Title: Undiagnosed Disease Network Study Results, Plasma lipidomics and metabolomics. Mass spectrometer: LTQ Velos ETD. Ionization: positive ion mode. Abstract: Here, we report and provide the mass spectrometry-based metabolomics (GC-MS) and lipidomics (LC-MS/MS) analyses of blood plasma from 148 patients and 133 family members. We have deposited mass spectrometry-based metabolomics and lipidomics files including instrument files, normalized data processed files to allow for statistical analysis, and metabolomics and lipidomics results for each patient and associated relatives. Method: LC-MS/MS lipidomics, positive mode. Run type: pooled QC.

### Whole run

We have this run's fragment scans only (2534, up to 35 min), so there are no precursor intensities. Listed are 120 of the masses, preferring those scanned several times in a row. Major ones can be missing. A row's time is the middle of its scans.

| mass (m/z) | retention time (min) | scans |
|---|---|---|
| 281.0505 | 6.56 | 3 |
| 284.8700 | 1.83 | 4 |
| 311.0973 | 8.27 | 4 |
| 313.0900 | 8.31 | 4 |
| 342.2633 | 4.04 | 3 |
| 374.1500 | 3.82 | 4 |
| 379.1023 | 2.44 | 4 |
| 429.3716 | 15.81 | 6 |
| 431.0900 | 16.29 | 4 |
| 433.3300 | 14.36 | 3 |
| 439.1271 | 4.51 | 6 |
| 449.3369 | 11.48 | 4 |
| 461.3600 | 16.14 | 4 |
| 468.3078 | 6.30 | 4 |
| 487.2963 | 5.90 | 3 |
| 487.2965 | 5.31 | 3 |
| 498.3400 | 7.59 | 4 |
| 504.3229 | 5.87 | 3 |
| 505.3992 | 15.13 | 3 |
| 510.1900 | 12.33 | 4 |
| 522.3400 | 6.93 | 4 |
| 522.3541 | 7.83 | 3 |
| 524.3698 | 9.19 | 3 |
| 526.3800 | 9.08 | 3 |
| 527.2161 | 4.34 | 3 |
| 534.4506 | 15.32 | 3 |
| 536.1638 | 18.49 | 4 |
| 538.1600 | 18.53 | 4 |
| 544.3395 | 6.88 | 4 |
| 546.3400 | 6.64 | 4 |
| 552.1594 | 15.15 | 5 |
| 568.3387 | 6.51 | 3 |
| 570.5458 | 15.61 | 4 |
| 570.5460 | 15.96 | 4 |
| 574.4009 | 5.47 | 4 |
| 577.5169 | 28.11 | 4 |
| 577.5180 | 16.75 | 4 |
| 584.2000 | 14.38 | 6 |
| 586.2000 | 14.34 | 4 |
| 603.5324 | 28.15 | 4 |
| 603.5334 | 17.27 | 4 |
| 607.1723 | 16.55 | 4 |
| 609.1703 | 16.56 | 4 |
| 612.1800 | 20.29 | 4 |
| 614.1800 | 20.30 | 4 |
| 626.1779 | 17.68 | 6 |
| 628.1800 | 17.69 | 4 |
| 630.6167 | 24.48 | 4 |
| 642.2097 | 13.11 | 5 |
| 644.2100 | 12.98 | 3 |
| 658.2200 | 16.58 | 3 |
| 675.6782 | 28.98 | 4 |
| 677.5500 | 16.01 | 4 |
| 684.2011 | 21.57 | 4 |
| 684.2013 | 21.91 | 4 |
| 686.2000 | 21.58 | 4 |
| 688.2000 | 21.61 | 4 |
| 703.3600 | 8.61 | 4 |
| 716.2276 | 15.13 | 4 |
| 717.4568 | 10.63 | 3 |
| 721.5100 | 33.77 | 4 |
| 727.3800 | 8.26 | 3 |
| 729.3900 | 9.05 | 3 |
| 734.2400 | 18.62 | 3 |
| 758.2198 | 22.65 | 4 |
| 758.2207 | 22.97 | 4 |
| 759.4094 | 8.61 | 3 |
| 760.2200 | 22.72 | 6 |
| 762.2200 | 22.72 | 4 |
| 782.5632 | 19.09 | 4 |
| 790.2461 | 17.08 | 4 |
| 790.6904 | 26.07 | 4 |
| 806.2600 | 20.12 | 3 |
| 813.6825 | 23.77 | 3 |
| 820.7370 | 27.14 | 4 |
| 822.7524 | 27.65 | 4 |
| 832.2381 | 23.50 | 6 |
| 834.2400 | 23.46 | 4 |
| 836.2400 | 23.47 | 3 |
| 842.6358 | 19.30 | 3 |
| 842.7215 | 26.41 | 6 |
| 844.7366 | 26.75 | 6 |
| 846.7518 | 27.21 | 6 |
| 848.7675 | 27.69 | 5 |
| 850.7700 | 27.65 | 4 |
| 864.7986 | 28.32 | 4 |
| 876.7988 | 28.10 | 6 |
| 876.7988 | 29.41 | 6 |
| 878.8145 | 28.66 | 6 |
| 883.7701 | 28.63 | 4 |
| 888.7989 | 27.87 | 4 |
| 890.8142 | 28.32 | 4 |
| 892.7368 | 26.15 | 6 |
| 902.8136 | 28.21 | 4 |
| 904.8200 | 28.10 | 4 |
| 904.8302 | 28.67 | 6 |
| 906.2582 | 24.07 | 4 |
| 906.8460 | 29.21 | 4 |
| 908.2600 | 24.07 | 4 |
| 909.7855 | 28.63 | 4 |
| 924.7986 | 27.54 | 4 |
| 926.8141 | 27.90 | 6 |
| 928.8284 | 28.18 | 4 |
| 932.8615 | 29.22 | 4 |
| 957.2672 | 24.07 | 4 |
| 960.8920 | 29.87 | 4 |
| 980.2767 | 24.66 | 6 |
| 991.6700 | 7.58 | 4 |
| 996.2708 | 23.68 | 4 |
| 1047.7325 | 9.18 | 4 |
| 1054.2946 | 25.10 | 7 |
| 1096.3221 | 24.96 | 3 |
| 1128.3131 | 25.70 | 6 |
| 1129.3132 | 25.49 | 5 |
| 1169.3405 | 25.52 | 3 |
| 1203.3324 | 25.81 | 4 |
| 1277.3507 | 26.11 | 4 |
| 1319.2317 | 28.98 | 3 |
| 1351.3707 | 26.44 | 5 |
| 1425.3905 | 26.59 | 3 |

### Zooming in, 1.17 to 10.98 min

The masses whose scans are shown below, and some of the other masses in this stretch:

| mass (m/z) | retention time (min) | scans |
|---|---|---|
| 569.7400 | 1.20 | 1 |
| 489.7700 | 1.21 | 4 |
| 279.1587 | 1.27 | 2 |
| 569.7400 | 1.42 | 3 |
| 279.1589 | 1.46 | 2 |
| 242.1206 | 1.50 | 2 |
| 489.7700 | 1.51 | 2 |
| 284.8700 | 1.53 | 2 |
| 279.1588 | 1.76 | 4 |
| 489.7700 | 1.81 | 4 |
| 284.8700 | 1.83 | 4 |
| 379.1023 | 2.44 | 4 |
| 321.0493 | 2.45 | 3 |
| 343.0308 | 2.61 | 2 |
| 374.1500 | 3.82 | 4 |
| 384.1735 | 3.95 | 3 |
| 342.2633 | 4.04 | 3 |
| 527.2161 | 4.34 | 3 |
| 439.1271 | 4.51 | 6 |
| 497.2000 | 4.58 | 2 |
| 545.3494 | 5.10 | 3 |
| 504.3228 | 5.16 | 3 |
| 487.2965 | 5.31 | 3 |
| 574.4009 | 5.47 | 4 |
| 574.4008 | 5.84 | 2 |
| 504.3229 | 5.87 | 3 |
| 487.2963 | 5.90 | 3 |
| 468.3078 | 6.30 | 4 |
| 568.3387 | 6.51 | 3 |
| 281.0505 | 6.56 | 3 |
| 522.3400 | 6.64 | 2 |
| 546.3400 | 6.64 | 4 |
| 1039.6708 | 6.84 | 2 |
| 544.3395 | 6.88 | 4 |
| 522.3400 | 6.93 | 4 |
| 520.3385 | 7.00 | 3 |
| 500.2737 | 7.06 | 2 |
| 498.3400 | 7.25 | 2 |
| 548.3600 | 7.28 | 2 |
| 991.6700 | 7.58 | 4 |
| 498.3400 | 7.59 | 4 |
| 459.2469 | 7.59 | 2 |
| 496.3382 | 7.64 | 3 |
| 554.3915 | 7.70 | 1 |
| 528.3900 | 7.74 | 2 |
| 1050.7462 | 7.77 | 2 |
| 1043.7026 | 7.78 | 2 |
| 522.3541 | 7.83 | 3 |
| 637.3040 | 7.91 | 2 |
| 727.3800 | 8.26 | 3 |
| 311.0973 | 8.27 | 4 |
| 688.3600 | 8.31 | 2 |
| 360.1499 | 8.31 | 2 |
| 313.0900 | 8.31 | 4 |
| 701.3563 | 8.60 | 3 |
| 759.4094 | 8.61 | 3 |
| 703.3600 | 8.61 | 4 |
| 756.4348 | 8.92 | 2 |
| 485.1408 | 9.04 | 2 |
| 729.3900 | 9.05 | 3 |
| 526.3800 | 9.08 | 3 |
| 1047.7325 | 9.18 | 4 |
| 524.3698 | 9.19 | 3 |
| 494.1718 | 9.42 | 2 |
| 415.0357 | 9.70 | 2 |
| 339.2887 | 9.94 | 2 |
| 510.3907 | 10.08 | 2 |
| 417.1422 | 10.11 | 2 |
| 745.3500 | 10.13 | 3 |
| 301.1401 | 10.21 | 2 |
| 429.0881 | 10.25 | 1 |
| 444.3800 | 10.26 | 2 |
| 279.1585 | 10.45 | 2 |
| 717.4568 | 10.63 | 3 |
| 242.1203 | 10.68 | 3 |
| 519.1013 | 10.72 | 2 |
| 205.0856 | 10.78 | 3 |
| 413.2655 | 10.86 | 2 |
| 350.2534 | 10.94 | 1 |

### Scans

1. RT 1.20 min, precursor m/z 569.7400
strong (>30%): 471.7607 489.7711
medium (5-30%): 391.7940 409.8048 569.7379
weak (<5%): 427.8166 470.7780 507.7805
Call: Reads as inorganic or metal-containing ion.

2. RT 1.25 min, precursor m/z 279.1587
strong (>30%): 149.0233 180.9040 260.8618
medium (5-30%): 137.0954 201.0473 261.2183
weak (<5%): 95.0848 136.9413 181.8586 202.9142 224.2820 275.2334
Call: C16H23O4+; most likely C16H22O4 as [M+H]+. No structure assigned. Likely class: Benzene and substituted derivatives.
Peak formulas, by exact mass: 95.0848 C7H11+; 137.0954 C9H13O+; 149.0233 C8H5O3+

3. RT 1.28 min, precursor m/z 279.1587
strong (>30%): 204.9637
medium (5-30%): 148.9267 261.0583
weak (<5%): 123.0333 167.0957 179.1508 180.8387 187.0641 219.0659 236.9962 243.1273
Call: Tentative composition C16H23O4+. A better scan would help confirm this. Some main peaks are unassigned, so the spectrum may be mixed.

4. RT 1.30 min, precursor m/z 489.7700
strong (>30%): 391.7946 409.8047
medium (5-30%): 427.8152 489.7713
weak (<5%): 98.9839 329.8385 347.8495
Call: Reads as inorganic or metal-containing ion.

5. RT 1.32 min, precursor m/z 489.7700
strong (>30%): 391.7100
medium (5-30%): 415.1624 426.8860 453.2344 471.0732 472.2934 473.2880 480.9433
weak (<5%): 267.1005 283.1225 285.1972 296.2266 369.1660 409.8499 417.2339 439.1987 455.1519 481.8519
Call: Reads as inorganic or metal-containing ion. A better scan would help confirm this.

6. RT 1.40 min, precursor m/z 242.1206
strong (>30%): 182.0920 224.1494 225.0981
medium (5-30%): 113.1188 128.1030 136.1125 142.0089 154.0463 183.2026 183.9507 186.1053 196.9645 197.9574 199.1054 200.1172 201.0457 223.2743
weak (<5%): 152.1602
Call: Tentative composition C12H20NO2S+. A better scan would help confirm this. Some main peaks are unassigned, so the spectrum may be mixed.

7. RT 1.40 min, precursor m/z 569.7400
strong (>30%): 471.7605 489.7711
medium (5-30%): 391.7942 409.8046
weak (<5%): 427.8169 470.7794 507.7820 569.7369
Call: Reads as inorganic or metal-containing ion.

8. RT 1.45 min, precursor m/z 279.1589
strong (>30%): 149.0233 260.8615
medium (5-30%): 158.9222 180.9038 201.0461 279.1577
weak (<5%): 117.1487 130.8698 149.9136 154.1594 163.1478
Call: C16H23O4+; most likely C16H22O4 as [M+H]+. No structure assigned.
Peak formulas, by exact mass: 149.0233 C8H5O3+; 279.1577 precursor

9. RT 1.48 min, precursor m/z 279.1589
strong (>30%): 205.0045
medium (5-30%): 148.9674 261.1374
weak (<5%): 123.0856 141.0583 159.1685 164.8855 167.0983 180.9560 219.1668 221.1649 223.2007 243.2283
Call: Tentative composition C16H23O4+. A better scan would help confirm this. Some main peaks are unassigned, so the spectrum may be mixed.

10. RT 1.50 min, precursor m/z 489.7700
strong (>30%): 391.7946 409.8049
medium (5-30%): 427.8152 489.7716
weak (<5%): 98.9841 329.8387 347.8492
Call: Reads as inorganic or metal-containing ion.

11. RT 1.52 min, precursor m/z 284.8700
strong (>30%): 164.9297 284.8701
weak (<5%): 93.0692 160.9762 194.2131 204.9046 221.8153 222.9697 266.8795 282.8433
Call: Reads as inorganic or metal-containing ion.

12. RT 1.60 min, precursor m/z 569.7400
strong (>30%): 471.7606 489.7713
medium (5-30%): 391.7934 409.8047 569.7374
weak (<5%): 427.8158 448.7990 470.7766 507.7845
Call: Reads as inorganic or metal-containing ion.

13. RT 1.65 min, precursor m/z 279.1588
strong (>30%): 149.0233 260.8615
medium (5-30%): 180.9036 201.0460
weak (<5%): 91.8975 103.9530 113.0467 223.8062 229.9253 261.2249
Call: C16H23O4+; most likely C16H22O4 as [M+H]+. No structure assigned. Likely class: Benzene and substituted derivatives. A better scan would help confirm this.
Peak formulas, by exact mass: 149.0233 C8H5O3+

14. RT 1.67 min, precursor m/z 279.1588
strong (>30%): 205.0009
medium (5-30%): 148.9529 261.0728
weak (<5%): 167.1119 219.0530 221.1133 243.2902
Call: Tentative composition C16H23O4+. A better scan would help confirm this. Some main peaks are unassigned, so the spectrum may be mixed.

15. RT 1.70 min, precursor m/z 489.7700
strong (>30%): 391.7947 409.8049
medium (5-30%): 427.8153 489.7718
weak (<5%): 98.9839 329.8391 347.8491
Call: Reads as inorganic or metal-containing ion.

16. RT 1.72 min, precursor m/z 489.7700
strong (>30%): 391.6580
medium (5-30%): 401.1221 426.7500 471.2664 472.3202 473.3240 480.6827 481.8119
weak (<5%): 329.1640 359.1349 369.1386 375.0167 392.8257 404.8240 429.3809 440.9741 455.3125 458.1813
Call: Reads as inorganic or metal-containing ion. A better scan would help confirm this.

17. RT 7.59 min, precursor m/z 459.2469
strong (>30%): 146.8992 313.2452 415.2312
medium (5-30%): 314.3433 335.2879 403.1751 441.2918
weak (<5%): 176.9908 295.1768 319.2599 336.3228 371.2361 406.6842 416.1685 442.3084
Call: Tentative composition C21H41NaO7P+. A better scan would help confirm this.

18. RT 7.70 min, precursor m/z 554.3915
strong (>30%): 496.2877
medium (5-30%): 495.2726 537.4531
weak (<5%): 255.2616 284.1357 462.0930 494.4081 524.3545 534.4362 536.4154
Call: Tentative composition C26H57N3O7P+. A better scan would help confirm this. Some main peaks are unassigned, so the spectrum may be mixed.

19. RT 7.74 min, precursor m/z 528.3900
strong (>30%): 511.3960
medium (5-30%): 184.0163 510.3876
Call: Tentative composition C29H54NO7+. A better scan would help confirm this. Some main peaks are unassigned, so the spectrum may be mixed.

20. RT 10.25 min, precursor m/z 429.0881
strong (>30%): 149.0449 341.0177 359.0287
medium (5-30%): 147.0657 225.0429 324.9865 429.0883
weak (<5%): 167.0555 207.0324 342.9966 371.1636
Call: Reads as siloxane background ion.

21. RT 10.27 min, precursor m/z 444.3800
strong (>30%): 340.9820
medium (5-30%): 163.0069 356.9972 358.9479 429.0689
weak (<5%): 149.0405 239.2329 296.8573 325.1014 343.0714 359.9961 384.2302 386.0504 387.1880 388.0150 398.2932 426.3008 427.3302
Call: Reads as siloxane background ion. A better scan would help confirm this.

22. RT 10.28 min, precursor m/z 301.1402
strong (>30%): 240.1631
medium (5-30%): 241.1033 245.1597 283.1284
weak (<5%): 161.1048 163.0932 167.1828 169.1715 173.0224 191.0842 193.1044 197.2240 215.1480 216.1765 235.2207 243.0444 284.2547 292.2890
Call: Composition C16H22NaO4+; not identified further. This ion alone may not settle the call.

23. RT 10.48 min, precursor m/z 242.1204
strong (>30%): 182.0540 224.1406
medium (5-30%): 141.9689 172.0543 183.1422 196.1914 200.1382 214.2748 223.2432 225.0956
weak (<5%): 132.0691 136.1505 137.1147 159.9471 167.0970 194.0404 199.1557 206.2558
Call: Tentative composition C12H20NO2S+. A better scan would help confirm this. Some main peaks are unassigned, so the spectrum may be mixed.

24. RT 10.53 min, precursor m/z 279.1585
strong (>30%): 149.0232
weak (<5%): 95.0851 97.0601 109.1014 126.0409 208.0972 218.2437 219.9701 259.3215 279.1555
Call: Tentatively Dibutyl phthalate, CCCCOC(=O)c1ccccc1C(=O)OCCCC or a related isomer (C16H22O4, [M+H]+).
Peak formulas, by exact mass: 149.0232 C8H5O3+

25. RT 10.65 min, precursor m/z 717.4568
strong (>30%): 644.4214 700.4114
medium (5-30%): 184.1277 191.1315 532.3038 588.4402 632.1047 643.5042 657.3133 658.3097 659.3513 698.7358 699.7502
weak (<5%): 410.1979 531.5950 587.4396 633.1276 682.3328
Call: Tentative composition C42H61N4O6+. A better scan would help confirm this. Some main peaks are unassigned, so the spectrum may be mixed.

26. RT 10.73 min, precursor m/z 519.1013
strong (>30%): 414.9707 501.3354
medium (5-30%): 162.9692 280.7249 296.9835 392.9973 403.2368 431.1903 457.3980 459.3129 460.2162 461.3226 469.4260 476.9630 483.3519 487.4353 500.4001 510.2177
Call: Reads as siloxane background ion. A better scan would help confirm this.

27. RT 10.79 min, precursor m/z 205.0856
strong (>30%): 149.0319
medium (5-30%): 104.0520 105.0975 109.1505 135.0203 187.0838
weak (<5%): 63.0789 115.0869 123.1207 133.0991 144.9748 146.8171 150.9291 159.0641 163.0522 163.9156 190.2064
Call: Tentative composition C12H13O3+. A better scan would help confirm this. Some main peaks are unassigned, so the spectrum may be mixed.

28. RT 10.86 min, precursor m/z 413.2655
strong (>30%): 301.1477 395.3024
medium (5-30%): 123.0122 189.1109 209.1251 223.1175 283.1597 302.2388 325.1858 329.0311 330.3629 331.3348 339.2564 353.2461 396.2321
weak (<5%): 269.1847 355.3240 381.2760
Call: Tentative composition C24H38NaO4+.

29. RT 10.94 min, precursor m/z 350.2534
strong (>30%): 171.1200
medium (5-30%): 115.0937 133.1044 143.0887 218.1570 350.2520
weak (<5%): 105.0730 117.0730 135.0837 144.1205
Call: Formula candidates: C18H40NOS2+, score 0.16. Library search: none.

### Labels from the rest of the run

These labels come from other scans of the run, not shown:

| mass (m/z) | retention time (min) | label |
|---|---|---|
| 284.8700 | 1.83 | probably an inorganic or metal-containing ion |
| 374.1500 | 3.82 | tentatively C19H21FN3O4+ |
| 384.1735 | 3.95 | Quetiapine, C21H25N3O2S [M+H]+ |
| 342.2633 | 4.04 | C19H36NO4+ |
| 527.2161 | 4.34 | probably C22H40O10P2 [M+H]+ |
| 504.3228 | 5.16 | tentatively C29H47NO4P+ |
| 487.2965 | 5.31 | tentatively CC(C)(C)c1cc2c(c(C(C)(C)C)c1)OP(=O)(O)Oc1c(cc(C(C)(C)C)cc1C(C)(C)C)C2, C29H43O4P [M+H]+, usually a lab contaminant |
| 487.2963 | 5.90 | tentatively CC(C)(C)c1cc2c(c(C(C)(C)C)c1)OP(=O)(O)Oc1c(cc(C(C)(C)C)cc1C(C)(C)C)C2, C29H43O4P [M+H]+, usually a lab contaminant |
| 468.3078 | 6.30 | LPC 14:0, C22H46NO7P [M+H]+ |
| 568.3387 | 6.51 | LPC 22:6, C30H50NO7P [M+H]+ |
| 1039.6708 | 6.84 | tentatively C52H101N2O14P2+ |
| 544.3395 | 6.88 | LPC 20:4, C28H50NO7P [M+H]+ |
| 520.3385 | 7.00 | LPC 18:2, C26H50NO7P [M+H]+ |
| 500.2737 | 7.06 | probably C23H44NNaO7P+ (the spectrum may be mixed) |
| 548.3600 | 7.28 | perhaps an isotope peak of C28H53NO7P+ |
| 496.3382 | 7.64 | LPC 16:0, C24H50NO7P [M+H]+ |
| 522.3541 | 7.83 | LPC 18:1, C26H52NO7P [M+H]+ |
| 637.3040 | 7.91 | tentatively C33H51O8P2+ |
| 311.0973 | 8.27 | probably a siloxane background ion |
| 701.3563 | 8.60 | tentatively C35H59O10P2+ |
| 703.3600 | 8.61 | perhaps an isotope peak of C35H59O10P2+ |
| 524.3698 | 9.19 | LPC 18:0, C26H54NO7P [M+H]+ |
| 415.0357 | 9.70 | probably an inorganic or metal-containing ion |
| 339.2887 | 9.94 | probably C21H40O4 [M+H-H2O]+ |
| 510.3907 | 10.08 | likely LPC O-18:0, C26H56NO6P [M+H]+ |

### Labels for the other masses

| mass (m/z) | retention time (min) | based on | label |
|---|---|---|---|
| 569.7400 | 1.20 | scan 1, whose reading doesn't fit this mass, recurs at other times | unknown (perhaps background, or a peak's tail) |
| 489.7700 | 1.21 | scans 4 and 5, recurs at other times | probably an inorganic or metal-containing ion (perhaps background, or a peak's tail) |
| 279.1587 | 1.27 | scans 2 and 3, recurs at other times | probably C16H22O4 [M+H]+ (perhaps background, or a peak's tail) |
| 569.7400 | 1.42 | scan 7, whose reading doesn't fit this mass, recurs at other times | unknown (perhaps background, or a peak's tail) |
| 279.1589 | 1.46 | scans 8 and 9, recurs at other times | probably C16H22O4 [M+H]+ (perhaps background, or a peak's tail) |
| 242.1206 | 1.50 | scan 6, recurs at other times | tentatively C12H20NO2S+ (the spectrum may be mixed) (perhaps background, or a peak's tail) |
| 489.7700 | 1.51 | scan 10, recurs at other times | probably an inorganic or metal-containing ion (perhaps background, or a peak's tail) |
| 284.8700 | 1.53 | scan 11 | probably an inorganic or metal-containing ion |
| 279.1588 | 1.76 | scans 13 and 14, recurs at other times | probably C16H22O4 [M+H]+ (perhaps background, or a peak's tail) |
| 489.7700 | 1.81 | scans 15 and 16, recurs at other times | probably an inorganic or metal-containing ion (perhaps background, or a peak's tail) |
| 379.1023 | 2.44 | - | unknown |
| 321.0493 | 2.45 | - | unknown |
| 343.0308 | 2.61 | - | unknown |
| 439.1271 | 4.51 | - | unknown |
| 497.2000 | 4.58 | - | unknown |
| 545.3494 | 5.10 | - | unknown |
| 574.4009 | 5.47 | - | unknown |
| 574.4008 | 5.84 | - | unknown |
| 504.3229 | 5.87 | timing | probably [M+NH4]+ of the molecule that gives 487.2963 (C29H43O4P), usually a lab contaminant |
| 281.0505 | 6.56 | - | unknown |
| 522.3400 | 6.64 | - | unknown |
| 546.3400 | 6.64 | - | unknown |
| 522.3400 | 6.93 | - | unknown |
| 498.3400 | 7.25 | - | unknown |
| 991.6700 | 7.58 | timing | probably [2M+H]+ of the molecule that gives 496.3382 (LPC 16:0) |
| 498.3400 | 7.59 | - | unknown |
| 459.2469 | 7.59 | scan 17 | tentatively C21H41NaO7P+ |
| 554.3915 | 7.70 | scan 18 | tentatively C26H57N3O7P+ (the spectrum may be mixed) |
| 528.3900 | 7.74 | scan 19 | tentatively C29H54NO7+ (the spectrum may be mixed) |
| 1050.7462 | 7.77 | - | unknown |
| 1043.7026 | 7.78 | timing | probably [2M+H]+ of the molecule that gives 522.3541 (LPC 18:1) |
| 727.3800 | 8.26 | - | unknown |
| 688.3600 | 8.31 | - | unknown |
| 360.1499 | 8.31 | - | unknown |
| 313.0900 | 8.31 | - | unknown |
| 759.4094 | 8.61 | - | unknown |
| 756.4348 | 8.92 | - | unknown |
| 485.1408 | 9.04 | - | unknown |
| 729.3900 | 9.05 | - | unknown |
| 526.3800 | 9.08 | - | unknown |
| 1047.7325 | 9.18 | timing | probably [2M+H]+ of the molecule that gives 524.3698 (LPC 18:0) |
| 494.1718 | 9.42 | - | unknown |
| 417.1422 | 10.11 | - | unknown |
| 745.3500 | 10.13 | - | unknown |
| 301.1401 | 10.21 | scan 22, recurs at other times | probably C16H22NaO4+ (perhaps background, or a peak's tail) |
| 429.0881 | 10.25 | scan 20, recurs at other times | probably a siloxane background ion (perhaps background, or a peak's tail) |
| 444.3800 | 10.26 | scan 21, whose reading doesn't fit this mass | unknown |
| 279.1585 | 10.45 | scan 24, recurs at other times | tentatively Dibutyl phthalate or an isomer, C16H22O4 [M+H]+, usually a lab contaminant (perhaps background, or a peak's tail) |
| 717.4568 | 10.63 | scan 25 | tentatively C42H61N4O6+ (the spectrum may be mixed) |
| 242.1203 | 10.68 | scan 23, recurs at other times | tentatively C12H20NO2S+ (the spectrum may be mixed) (perhaps background, or a peak's tail) |
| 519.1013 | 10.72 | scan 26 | probably a siloxane background ion |
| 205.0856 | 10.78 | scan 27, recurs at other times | tentatively C12H13O3+ (the spectrum may be mixed) (perhaps background, or a peak's tail) |
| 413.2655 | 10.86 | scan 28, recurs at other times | tentatively C24H38NaO4+ (perhaps background, or a peak's tail) |
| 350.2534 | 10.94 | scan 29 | unknown |

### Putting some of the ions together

- At 5.90 min, 2 masses probably come from one molecule, tentatively CC(C)(C)c1cc2c(c(C(C)(C)C)c1)OP(=O)(O)Oc1c(cc(C(C)(C)C)cc1C(C)(C)C)C2 (C29H43O4P), usually a lab contaminant: 487.2963 [M+H]+ and 504.3229 [M+NH4]+.
- At 7.64 min, 2 masses probably come from one molecule, LPC 16:0 (C24H50NO7P): 496.3382 [M+H]+ and 991.6700 [2M+H]+.
- At 7.83 min, 2 masses probably come from one molecule, LPC 18:1 (C26H52NO7P): 522.3541 [M+H]+ and 1043.7026 [2M+H]+.
- At 9.19 min, 2 masses probably come from one molecule, LPC 18:0 (C26H54NO7P): 524.3698 [M+H]+ and 1047.7325 [2M+H]+.